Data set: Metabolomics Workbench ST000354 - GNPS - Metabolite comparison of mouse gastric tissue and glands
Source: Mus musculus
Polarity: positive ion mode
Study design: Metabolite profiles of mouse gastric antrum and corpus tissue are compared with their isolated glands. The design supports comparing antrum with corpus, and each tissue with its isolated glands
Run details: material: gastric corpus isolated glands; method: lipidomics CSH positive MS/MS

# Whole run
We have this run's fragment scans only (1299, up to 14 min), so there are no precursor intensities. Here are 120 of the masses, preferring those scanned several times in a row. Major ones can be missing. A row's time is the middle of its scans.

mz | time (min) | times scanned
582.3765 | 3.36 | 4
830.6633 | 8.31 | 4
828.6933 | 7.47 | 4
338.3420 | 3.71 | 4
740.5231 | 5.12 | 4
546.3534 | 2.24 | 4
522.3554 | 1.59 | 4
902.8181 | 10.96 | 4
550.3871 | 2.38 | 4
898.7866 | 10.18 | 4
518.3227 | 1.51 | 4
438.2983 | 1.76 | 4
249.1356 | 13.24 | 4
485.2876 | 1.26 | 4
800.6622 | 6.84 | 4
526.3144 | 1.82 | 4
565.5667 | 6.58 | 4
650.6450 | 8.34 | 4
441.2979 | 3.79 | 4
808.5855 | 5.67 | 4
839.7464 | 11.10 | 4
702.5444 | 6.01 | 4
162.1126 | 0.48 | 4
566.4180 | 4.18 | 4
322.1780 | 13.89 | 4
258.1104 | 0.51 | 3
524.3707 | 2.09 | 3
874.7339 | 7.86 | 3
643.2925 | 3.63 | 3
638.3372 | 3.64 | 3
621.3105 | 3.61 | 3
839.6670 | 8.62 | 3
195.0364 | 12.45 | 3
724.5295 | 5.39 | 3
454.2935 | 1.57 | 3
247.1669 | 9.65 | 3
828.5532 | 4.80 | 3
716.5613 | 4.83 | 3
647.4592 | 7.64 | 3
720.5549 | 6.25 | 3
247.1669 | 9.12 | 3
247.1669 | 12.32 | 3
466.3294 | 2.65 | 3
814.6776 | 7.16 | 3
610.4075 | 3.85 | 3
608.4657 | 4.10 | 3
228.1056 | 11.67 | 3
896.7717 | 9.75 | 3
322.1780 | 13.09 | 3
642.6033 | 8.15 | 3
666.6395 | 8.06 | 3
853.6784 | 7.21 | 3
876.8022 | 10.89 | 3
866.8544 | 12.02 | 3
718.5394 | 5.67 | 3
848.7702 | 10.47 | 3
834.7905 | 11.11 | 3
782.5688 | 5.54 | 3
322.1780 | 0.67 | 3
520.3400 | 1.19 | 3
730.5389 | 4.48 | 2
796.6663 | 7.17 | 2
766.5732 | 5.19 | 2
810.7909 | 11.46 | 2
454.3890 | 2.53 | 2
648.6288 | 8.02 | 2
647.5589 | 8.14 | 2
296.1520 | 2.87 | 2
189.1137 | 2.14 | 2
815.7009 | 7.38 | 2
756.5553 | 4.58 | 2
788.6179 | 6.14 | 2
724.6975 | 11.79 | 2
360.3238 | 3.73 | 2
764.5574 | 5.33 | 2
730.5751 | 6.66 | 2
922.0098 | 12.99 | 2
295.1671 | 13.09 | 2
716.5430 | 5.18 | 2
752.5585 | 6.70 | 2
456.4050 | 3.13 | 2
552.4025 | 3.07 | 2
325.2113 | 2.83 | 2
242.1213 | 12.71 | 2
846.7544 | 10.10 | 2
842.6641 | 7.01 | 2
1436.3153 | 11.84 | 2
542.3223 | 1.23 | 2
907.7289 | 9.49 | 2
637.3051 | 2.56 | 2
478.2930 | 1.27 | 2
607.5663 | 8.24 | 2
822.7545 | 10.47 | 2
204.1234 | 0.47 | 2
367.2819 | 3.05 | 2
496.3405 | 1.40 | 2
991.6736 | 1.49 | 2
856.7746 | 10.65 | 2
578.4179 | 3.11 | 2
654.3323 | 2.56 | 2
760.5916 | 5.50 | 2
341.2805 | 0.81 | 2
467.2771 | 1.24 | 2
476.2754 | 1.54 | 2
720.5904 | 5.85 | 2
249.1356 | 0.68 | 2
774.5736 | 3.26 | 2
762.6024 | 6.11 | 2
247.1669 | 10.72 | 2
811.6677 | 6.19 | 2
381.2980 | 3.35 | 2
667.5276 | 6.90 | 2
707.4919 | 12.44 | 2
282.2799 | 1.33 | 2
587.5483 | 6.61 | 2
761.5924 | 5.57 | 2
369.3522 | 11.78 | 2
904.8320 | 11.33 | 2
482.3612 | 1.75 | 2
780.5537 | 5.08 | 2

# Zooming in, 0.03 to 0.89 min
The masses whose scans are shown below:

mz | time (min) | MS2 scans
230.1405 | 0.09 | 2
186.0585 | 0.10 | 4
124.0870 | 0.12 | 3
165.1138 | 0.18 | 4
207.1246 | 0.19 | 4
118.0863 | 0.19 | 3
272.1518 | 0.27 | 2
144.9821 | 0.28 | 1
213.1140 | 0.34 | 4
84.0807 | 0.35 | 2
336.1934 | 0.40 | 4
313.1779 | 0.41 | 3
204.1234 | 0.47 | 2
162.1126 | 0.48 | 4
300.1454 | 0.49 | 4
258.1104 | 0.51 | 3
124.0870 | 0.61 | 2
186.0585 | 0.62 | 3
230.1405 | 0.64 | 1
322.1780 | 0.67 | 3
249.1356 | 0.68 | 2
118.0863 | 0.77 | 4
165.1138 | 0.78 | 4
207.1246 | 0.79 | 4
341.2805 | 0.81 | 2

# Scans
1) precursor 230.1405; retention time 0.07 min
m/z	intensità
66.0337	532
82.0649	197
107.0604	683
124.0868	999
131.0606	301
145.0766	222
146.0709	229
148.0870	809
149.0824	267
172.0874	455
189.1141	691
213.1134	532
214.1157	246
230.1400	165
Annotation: Ion formula probably C12H16N5+. Estimated probability 0.62.
Peak assignments: 66.0337 = C4H4N+ | 82.0649 = C5H8N+ | 107.0604 = C6H7N2+ | 124.0868 = C6H10N3+ | 131.0606 = C8H7N2+ | 145.0766 = C9H9N2+ | 146.0709 = C8H8N3+ | 148.0870 = C8H10N3+ | 149.0824 = C7H9N4+ | 172.0874 = C10H10N3+ | 189.1141 = C10H13N4+ | 213.1134 = C12H13N4+ | 230.1400 = precursor

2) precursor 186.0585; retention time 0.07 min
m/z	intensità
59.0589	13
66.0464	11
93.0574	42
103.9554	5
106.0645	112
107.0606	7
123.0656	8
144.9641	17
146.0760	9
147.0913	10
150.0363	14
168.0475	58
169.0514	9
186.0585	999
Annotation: Ion C8H12NO2S+, likely [M+H]+ of C8H11NO2S; structure open. Estimated probability 0.91.
Peak assignments: 93.0574 = C6H7N+• | 106.0645 = C7H8N+ | 150.0363 = C8H8NS+ | 168.0475 = C8H10NOS+ | 186.0585 = precursor

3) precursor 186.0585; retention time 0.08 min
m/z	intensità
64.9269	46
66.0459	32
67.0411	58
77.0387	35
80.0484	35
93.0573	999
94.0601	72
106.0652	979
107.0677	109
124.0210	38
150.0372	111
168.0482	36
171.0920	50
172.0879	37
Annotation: Ion C8H12NO2S+, likely [M+H]+ of C8H11NO2S; structure open. Estimated probability 0.98. Likely class: Pyridines and derivatives.
Peak assignments: 93.0573 = C6H7N+• | 106.0652 = C7H8N+ | 150.0372 = C8H8NS+

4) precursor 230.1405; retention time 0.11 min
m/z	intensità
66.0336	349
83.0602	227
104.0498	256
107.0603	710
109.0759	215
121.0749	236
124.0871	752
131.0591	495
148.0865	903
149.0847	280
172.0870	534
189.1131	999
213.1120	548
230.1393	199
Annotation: Ion formula probably C12H16N5+. Estimated probability 0.70.
Peak assignments: 66.0336 = C4H4N+ | 83.0602 = C4H7N2+ | 104.0498 = C7H6N+ | 107.0603 = C6H7N2+ | 109.0759 = C6H9N2+ | 124.0871 = C6H10N3+ | 148.0865 = C8H10N3+ | 172.0870 = C10H10N3+ | 189.1131 = C10H13N4+ | 230.1393 = precursor

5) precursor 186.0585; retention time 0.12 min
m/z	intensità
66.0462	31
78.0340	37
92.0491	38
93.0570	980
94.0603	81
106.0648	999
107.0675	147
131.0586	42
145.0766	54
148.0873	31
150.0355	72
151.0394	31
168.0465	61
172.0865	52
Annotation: Ion C8H12NO2S+, likely [M+H]+ of C8H11NO2S; structure open. Estimated probability 0.99. Likely class: Pyridines and derivatives.
Peak assignments: 93.0570 = C6H7N+• | 106.0648 = C7H8N+

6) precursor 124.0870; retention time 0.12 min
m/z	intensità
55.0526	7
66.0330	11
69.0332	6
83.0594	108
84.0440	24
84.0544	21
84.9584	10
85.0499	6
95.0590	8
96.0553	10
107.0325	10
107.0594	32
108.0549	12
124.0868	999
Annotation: Composition C6H10N3+; not identified further. Estimated probability 0.98. Likely class: Diazines. A better scan would help confirm this.
Peak assignments: 66.0330 = C4H4N+ | 83.0594 = C4H7N2+ | 96.0553 = C4H6N3+ | 107.0594 = C6H7N2+ | 108.0549 = C5H6N3+ | 124.0868 = precursor

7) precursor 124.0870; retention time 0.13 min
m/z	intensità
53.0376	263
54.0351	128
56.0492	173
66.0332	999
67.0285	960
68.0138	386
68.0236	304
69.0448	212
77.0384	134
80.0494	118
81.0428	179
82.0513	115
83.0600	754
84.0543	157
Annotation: Composition C6H10N3+; not identified further. Estimated probability 1.00. Likely class: Diazines.
Peak assignments: 53.0376 = C4H5+ | 56.0492 = C3H6N+ | 66.0332 = C4H4N+ | 67.0285 = C3H3N2+ | 69.0448 = C3H5N2+ | 80.0494 = C5H6N+ | 83.0600 = C4H7N2+

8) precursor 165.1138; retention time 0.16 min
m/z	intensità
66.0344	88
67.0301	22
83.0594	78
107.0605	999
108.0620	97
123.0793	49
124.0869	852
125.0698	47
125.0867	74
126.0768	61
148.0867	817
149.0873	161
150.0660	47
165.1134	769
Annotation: Composition C8H13N4+; not identified further. Estimated probability 1.00.
Peak assignments: 66.0344 = C4H4N+ | 83.0594 = C4H7N2+ | 107.0605 = C6H7N2+ | 124.0869 = C6H10N3+ | 148.0867 = C8H10N3+ | 165.1134 = precursor

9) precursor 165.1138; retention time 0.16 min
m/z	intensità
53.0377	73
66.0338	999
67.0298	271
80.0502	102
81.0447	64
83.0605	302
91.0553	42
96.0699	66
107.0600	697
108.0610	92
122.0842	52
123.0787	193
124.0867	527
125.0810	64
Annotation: Composition C8H13N4+; not identified further. Estimated probability 1.00.
Peak assignments: 53.0377 = C4H5+ | 66.0338 = C4H4N+ | 67.0298 = C3H3N2+ | 80.0502 = C5H6N+ | 81.0447 = C4H5N2+ | 83.0605 = C4H7N2+ | 107.0600 = C6H7N2+ | 123.0787 = C6H9N3+• | 124.0867 = C6H10N3+

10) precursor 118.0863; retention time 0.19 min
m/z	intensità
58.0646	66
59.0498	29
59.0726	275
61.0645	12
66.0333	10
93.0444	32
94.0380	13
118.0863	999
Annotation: Composition C5H12NO2+; not identified further. Estimated probability 1.00.
Ranked candidates for C5H12NO2 [M]+: 0.25 methoxycarbonyl(trimethyl)azanium, COC(=O)[N+](C)(C)C | 0.04 C[N+](C)(C)COC=O (in silico) | 0.71 something else
Peak assignments: 58.0646 = C3H8N+ | 59.0498 = C3H7O+ | 61.0645 = C3H9O+ | 118.0863 = precursor

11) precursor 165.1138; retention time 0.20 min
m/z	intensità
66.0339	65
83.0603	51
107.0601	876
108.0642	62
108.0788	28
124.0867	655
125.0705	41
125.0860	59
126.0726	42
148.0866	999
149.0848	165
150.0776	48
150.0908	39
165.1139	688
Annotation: Composition C8H13N4+; not identified further. Estimated probability 1.00.
Peak assignments: 66.0339 = C4H4N+ | 83.0603 = C4H7N2+ | 107.0601 = C6H7N2+ | 124.0867 = C6H10N3+ | 148.0866 = C8H10N3+ | 165.1139 = precursor

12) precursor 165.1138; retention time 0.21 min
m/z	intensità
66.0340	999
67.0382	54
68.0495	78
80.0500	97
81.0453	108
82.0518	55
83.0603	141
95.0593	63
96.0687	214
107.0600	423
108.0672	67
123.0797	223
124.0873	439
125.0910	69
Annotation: Composition C8H13N4+; not identified further. Estimated probability 1.00.
Peak assignments: 66.0340 = C4H4N+ | 68.0495 = C4H6N+ | 80.0500 = C5H6N+ | 81.0453 = C4H5N2+ | 83.0603 = C4H7N2+ | 95.0593 = C5H7N2+ | 107.0600 = C6H7N2+ | 123.0797 = C6H9N3+• | 124.0873 = C6H10N3+

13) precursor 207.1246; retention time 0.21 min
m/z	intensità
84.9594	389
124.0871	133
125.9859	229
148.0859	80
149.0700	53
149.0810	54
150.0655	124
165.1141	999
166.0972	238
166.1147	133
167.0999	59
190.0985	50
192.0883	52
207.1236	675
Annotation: Ion formula probably C10H15N4O+. A better scan would help confirm this. Estimated probability 0.89.
Peak assignments: 124.0871 = C6H10N3+ | 148.0859 = C8H10N3+ | 149.0700 = C8H9N2O+ | 150.0655 = C7H8N3O+ | 165.1141 = C8H13N4+ | 166.0972 = C8H12N3O+ | 207.1236 = precursor

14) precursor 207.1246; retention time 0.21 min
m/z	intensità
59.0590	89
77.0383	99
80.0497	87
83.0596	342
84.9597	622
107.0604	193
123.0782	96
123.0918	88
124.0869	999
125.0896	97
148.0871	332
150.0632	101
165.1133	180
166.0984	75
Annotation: Composition C10H15N4O+; not identified further. Estimated probability 0.91.
Peak assignments: 77.0383 = C6H5+ | 80.0497 = C5H6N+ | 83.0596 = C4H7N2+ | 107.0604 = C6H7N2+ | 123.0918 = C7H11N2+ | 124.0869 = C6H10N3+ | 148.0871 = C8H10N3+ | 165.1133 = C8H13N4+

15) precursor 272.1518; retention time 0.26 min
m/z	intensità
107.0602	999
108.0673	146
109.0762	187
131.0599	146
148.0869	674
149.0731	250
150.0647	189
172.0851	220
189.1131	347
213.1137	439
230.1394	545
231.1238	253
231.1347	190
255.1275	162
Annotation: Tentative formulas, best first: C14H18N5O+, score 0.53. If right, neutral C14H17N5O, [M+H]+. Under C14H18N5O+: fragments: 231.1238 C12H15N4O+, 230.1394 C12H16N5+, 213.1137 C12H13N4+, 189.1131 C10H13N4+, 148.0869 C8H10N3+, 131.0599 C8H7N2+, 109.0762 C6H9N2+, 107.0602 C6H7N2+. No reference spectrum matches.

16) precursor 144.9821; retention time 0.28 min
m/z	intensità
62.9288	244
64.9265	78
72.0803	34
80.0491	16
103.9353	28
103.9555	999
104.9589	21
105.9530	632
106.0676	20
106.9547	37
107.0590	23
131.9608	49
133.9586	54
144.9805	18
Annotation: Reads as inorganic or metal-containing ion. Estimated probability 0.80.

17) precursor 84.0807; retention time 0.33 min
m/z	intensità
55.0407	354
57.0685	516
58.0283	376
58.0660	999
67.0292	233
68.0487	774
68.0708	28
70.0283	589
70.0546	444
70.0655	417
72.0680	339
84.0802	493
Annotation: Ion formula probably C5H10N+. Estimated probability 0.60.
Ranked candidates: 0.11 2,3-Dihydro-3-methyl-1H-pyrrole, CC1C=CNC1 as [M+H]+ | 0.05 1,1-dimethyl-2-methylideneaziridin-1-ium, C=C1C[N+]1(C)C as [M]+ | 0.04 1-Methylpyrrolinium, C[N+]1=CCCC1 as [M]+ | 0.80 something else
Peak assignments: 58.0660 = C3H8N+ | 68.0487 = C4H6N+ | 70.0655 = C4H8N+ | 84.0802 = precursor

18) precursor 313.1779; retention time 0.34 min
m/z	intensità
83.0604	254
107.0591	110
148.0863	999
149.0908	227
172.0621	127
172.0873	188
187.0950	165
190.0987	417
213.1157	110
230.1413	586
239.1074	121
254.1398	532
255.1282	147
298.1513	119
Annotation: Fragments with one fitting formula: 148.0863 C8H10N3+, 83.0604 C4H7N2+. No formula scored well. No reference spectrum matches.

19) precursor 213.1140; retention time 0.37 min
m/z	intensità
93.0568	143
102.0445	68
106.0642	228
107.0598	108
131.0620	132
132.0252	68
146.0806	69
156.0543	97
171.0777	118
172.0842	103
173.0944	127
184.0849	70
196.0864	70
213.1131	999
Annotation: Ion formula probably C12H13N4+.

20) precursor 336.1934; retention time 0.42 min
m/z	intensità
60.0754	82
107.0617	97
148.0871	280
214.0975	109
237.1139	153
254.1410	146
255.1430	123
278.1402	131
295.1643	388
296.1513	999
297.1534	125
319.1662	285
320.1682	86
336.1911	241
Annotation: Mass differences fit NH3 to 319.1662. Fragments with one fitting formula: 148.0871 C8H10N3+. No formula scored well. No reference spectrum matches.

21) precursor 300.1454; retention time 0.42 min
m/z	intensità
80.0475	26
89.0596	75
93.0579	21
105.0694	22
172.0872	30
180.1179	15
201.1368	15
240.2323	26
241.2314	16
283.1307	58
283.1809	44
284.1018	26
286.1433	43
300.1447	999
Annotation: Fragments with one fitting formula: 105.0694 C8H9+, 89.0596 C4H9O2+. Possible markers: 89.0596 (polyethylene glycol unit). No formula scored well. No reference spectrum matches.

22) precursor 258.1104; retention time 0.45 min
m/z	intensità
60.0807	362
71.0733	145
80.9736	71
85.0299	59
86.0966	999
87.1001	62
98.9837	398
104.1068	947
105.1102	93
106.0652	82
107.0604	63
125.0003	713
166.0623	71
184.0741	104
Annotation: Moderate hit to Glycero-3-phosphocholine, O(CC[N+](C)(C)C)P(=O)([O-])OCC(O)CO; C8H20NO6P as [M+H]+. The formula is firmer than the structure. Could also be LPE O-3:0 (CCCOCC(O)COP(=O)(O)OCCN). Compound class: Lipids and lipid-like molecules > Glycerophospholipids.
Peak assignments: 60.0807 = C3H10N+ | 80.9736 = H2O3P+ | 86.0966 = C5H12N+ | 98.9837 = H4O4P+ | 104.1068 = C5H14NO+ | 125.0003 = C2H6O4P+ | 166.0623 = C5H13NO3P+

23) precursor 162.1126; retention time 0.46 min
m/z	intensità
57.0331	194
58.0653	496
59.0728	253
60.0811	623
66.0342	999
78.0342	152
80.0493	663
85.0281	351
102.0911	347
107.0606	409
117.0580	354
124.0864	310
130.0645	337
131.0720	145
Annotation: Composition C7H16NO3+; not identified further. Estimated probability 1.00.
Peak assignments: 57.0331 = C3H5O+ | 58.0653 = C3H8N+ | 60.0811 = C3H10N+ | 66.0342 = C4H4N+ | 78.0342 = C5H4N+ | 80.0493 = C5H6N+ | 85.0281 = C4H5O2+ | 102.0911 = C5H12NO+

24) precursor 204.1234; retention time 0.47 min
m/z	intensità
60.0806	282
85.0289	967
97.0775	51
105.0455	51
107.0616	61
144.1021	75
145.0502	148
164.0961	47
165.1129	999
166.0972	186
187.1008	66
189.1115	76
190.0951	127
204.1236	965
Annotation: Composition C9H18NO4+; not identified further. Estimated probability 0.99.
Ranked candidates: 0.26 Acetylcarnitine, CC(=O)OC(CC(=O)O)C[N+](C)(C)C as [M]+ | 0.03 (3-acetyloxy-3-carboxypropyl)-trimethylazanium, CC(=O)OC(CC[N+](C)(C)C)C(=O)[O-] as [M]+ | 0.71 something else
Peak assignments: 60.0806 = C3H10N+ | 85.0289 = C4H5O2+ | 144.1021 = C7H14NO2+ | 145.0502 = C6H9O4+ | 165.1129 = C7H17O4+ | 204.1236 = precursor

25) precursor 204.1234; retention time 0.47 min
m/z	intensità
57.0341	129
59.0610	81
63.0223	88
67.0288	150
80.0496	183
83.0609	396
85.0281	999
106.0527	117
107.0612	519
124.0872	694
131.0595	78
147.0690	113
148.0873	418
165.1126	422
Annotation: Composition C9H18NO4+; not identified further.

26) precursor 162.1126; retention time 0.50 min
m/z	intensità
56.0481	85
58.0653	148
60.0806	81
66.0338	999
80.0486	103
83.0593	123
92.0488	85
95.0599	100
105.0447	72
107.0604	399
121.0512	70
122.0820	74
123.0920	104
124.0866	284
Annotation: Composition C7H16NO3+; not identified further. Estimated probability 1.00.
Peak assignments: 58.0653 = C3H8N+ | 60.0806 = C3H10N+ | 66.0338 = C4H4N+ | 80.0486 = C5H6N+ | 92.0488 = C6H6N+ | 122.0820 = C4H12NO3+

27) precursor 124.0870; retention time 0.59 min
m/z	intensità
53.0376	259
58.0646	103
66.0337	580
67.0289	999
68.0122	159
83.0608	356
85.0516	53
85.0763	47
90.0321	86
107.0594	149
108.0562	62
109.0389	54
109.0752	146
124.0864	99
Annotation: Composition C6H10N3+; not identified further. Estimated probability 1.00. Likely class: Diazines.
Peak assignments: 53.0376 = C4H5+ | 58.0646 = C3H8N+ | 66.0337 = C4H4N+ | 67.0289 = C3H3N2+ | 83.0608 = C4H7N2+ | 85.0763 = C4H9N2+ | 107.0594 = C6H7N2+ | 108.0562 = C5H6N3+ | 124.0864 = precursor

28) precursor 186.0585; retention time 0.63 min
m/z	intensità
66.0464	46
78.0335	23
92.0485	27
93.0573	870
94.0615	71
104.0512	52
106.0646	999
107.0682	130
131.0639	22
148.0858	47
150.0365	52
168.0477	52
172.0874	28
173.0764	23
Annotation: Ion C8H12NO2S+, likely [M+H]+ of C8H11NO2S; structure open. Estimated probability 0.99.
Peak assignments: 93.0573 = C6H7N+• | 106.0646 = C7H8N+ | 150.0365 = C8H8NS+ | 168.0477 = C8H10NOS+

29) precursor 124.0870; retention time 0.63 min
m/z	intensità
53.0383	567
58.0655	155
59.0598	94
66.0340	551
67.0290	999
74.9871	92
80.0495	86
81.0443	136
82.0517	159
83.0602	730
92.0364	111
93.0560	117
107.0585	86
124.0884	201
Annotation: Composition C6H10N3+; not identified further. Estimated probability 1.00. Likely class: Diazines.
Peak assignments: 53.0383 = C4H5+ | 58.0655 = C3H8N+ | 59.0598 = C2H7N2+ | 66.0340 = C4H4N+ | 67.0290 = C3H3N2+ | 80.0495 = C5H6N+ | 81.0443 = C4H5N2+ | 83.0602 = C4H7N2+ | 92.0364 = C5H4N2+•

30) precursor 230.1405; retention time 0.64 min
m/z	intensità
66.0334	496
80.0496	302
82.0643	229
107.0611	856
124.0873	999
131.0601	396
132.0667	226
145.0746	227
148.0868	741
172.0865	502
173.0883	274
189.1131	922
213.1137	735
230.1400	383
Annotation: Ion formula probably C12H16N5+. Estimated probability 0.55.
Peak assignments: 66.0334 = C4H4N+ | 80.0496 = C5H6N+ | 82.0643 = C5H8N+ | 107.0611 = C6H7N2+ | 124.0873 = C6H10N3+ | 131.0601 = C8H7N2+ | 148.0868 = C8H10N3+ | 172.0865 = C10H10N3+ | 189.1131 = C10H13N4+ | 213.1137 = C12H13N4+ | 230.1400 = precursor

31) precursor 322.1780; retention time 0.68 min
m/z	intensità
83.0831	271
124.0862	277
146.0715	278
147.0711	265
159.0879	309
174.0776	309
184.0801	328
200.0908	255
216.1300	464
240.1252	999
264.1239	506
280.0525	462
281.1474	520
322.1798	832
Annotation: Fragments with one fitting formula: 146.0715 C8H8N3+. No formula scored well. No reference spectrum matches.

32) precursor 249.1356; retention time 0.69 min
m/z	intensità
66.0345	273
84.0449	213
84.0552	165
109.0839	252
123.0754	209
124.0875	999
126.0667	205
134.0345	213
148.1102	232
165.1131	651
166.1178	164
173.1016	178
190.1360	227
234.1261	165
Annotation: Fragments with one fitting formula: 165.1131 C8H13N4+, 84.0552 C3H6N3+, 84.0449 C4H6NO+. Possible markers: 84.0449 (glutamate or glutamine fragment). No formula scored well. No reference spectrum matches.

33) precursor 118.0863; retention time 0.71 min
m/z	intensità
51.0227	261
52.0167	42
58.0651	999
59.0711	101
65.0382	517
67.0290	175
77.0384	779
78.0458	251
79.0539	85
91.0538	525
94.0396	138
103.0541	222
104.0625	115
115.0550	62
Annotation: Composition C5H12NO2+; not identified further. Some main peaks are unassigned, so the spectrum may be mixed.

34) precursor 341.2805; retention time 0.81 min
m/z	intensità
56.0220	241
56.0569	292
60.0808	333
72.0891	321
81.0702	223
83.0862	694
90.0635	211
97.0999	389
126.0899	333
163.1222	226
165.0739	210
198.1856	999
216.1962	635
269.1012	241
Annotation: [M+H]+ of C19H36N2O3; probably CUDA (internal standard), O=C(O)CCCCCCCCCCCNC(=O)NC1CCCCC1 or a near isomer. Estimated probability 0.74.
Ranked candidates for C19H36N2O3 [M+H]+: 0.45 CUDA (internal standard), O=C(O)CCCCCCCCCCCNC(=O)NC1CCCCC1 | 0.55 something else
Peak assignments: 60.0808 = C3H10N+ | 81.0702 = C6H9+ | 83.0862 = C6H11+ | 163.1222 = C10H15N2+ | 198.1856 = C12H24NO+ | 216.1962 = C12H26NO2+

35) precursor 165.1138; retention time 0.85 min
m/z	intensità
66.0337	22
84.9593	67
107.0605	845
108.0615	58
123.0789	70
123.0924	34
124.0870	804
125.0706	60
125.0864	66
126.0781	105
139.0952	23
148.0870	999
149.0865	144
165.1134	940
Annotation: Composition C8H13N4+; not identified further. Estimated probability 1.00.
Peak assignments: 107.0605 = C6H7N2+ | 124.0870 = C6H10N3+ | 148.0870 = C8H10N3+ | 165.1134 = precursor

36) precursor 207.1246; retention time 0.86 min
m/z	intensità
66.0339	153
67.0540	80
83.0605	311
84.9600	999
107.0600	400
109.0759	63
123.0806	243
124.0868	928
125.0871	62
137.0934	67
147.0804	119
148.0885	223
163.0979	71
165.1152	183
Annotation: Composition C10H15N4O+; not identified further. Estimated probability 0.91.
Peak assignments: 66.0339 = C4H4N+ | 67.0540 = C5H7+ | 83.0605 = C4H7N2+ | 107.0600 = C6H7N2+ | 109.0759 = C6H9N2+ | 123.0806 = C8H11O+ | 124.0868 = C6H10N3+ | 163.0979 = C8H11N4+

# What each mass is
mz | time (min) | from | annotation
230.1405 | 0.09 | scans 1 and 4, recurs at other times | tentatively C12H16N5+ (perhaps background, or a peak's tail)
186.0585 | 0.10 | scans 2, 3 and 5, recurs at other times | probably C8H11NO2S [M+H]+ (perhaps background, or a peak's tail)
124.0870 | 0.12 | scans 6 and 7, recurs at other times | probably C6H10N3+ (perhaps background, or a peak's tail)
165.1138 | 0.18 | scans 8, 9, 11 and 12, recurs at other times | C8H13N4+ (perhaps background, or a peak's tail)
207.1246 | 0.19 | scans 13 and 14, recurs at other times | tentatively C10H15N4O+ (perhaps background, or a peak's tail)
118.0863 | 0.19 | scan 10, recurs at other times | C5H12NO2+ (perhaps background, or a peak's tail)
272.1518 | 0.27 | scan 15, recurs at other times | unlabelled (perhaps background, or a peak's tail)
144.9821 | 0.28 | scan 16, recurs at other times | probably an inorganic or metal-containing ion (perhaps background, or a peak's tail)
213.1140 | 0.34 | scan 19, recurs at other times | tentatively C12H13N4+ (perhaps background, or a peak's tail)
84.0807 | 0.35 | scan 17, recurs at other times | tentatively C5H10N+ (perhaps background, or a peak's tail)
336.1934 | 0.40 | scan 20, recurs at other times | unlabelled (perhaps background, or a peak's tail)
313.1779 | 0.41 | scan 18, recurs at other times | unlabelled (perhaps background, or a peak's tail)
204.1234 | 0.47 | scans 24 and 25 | C9H18NO4+
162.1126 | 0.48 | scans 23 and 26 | C7H16NO3+
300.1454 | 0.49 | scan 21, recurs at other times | unlabelled (perhaps background, or a peak's tail)
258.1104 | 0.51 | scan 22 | tentatively Glycero-3-phosphocholine or an isomer, C8H20NO6P [M+H]+
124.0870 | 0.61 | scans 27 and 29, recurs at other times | C6H10N3+ (perhaps background, or a peak's tail)
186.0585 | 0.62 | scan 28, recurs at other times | probably C8H11NO2S [M+H]+ (perhaps background, or a peak's tail)
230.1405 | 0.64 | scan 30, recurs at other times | tentatively C12H16N5+ (perhaps background, or a peak's tail)
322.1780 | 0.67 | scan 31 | unlabelled
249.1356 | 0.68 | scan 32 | unlabelled
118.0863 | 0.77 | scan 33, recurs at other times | probably C5H12NO2+ (the spectrum may be mixed) (perhaps background, or a peak's tail)
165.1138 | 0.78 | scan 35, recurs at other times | C8H13N4+ (perhaps background, or a peak's tail)
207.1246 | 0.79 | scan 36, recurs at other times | C10H15N4O+ (perhaps background, or a peak's tail)
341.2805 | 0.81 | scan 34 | likely CUDA (internal standard) or an isomer, C19H36N2O3 [M+H]+, often an added standard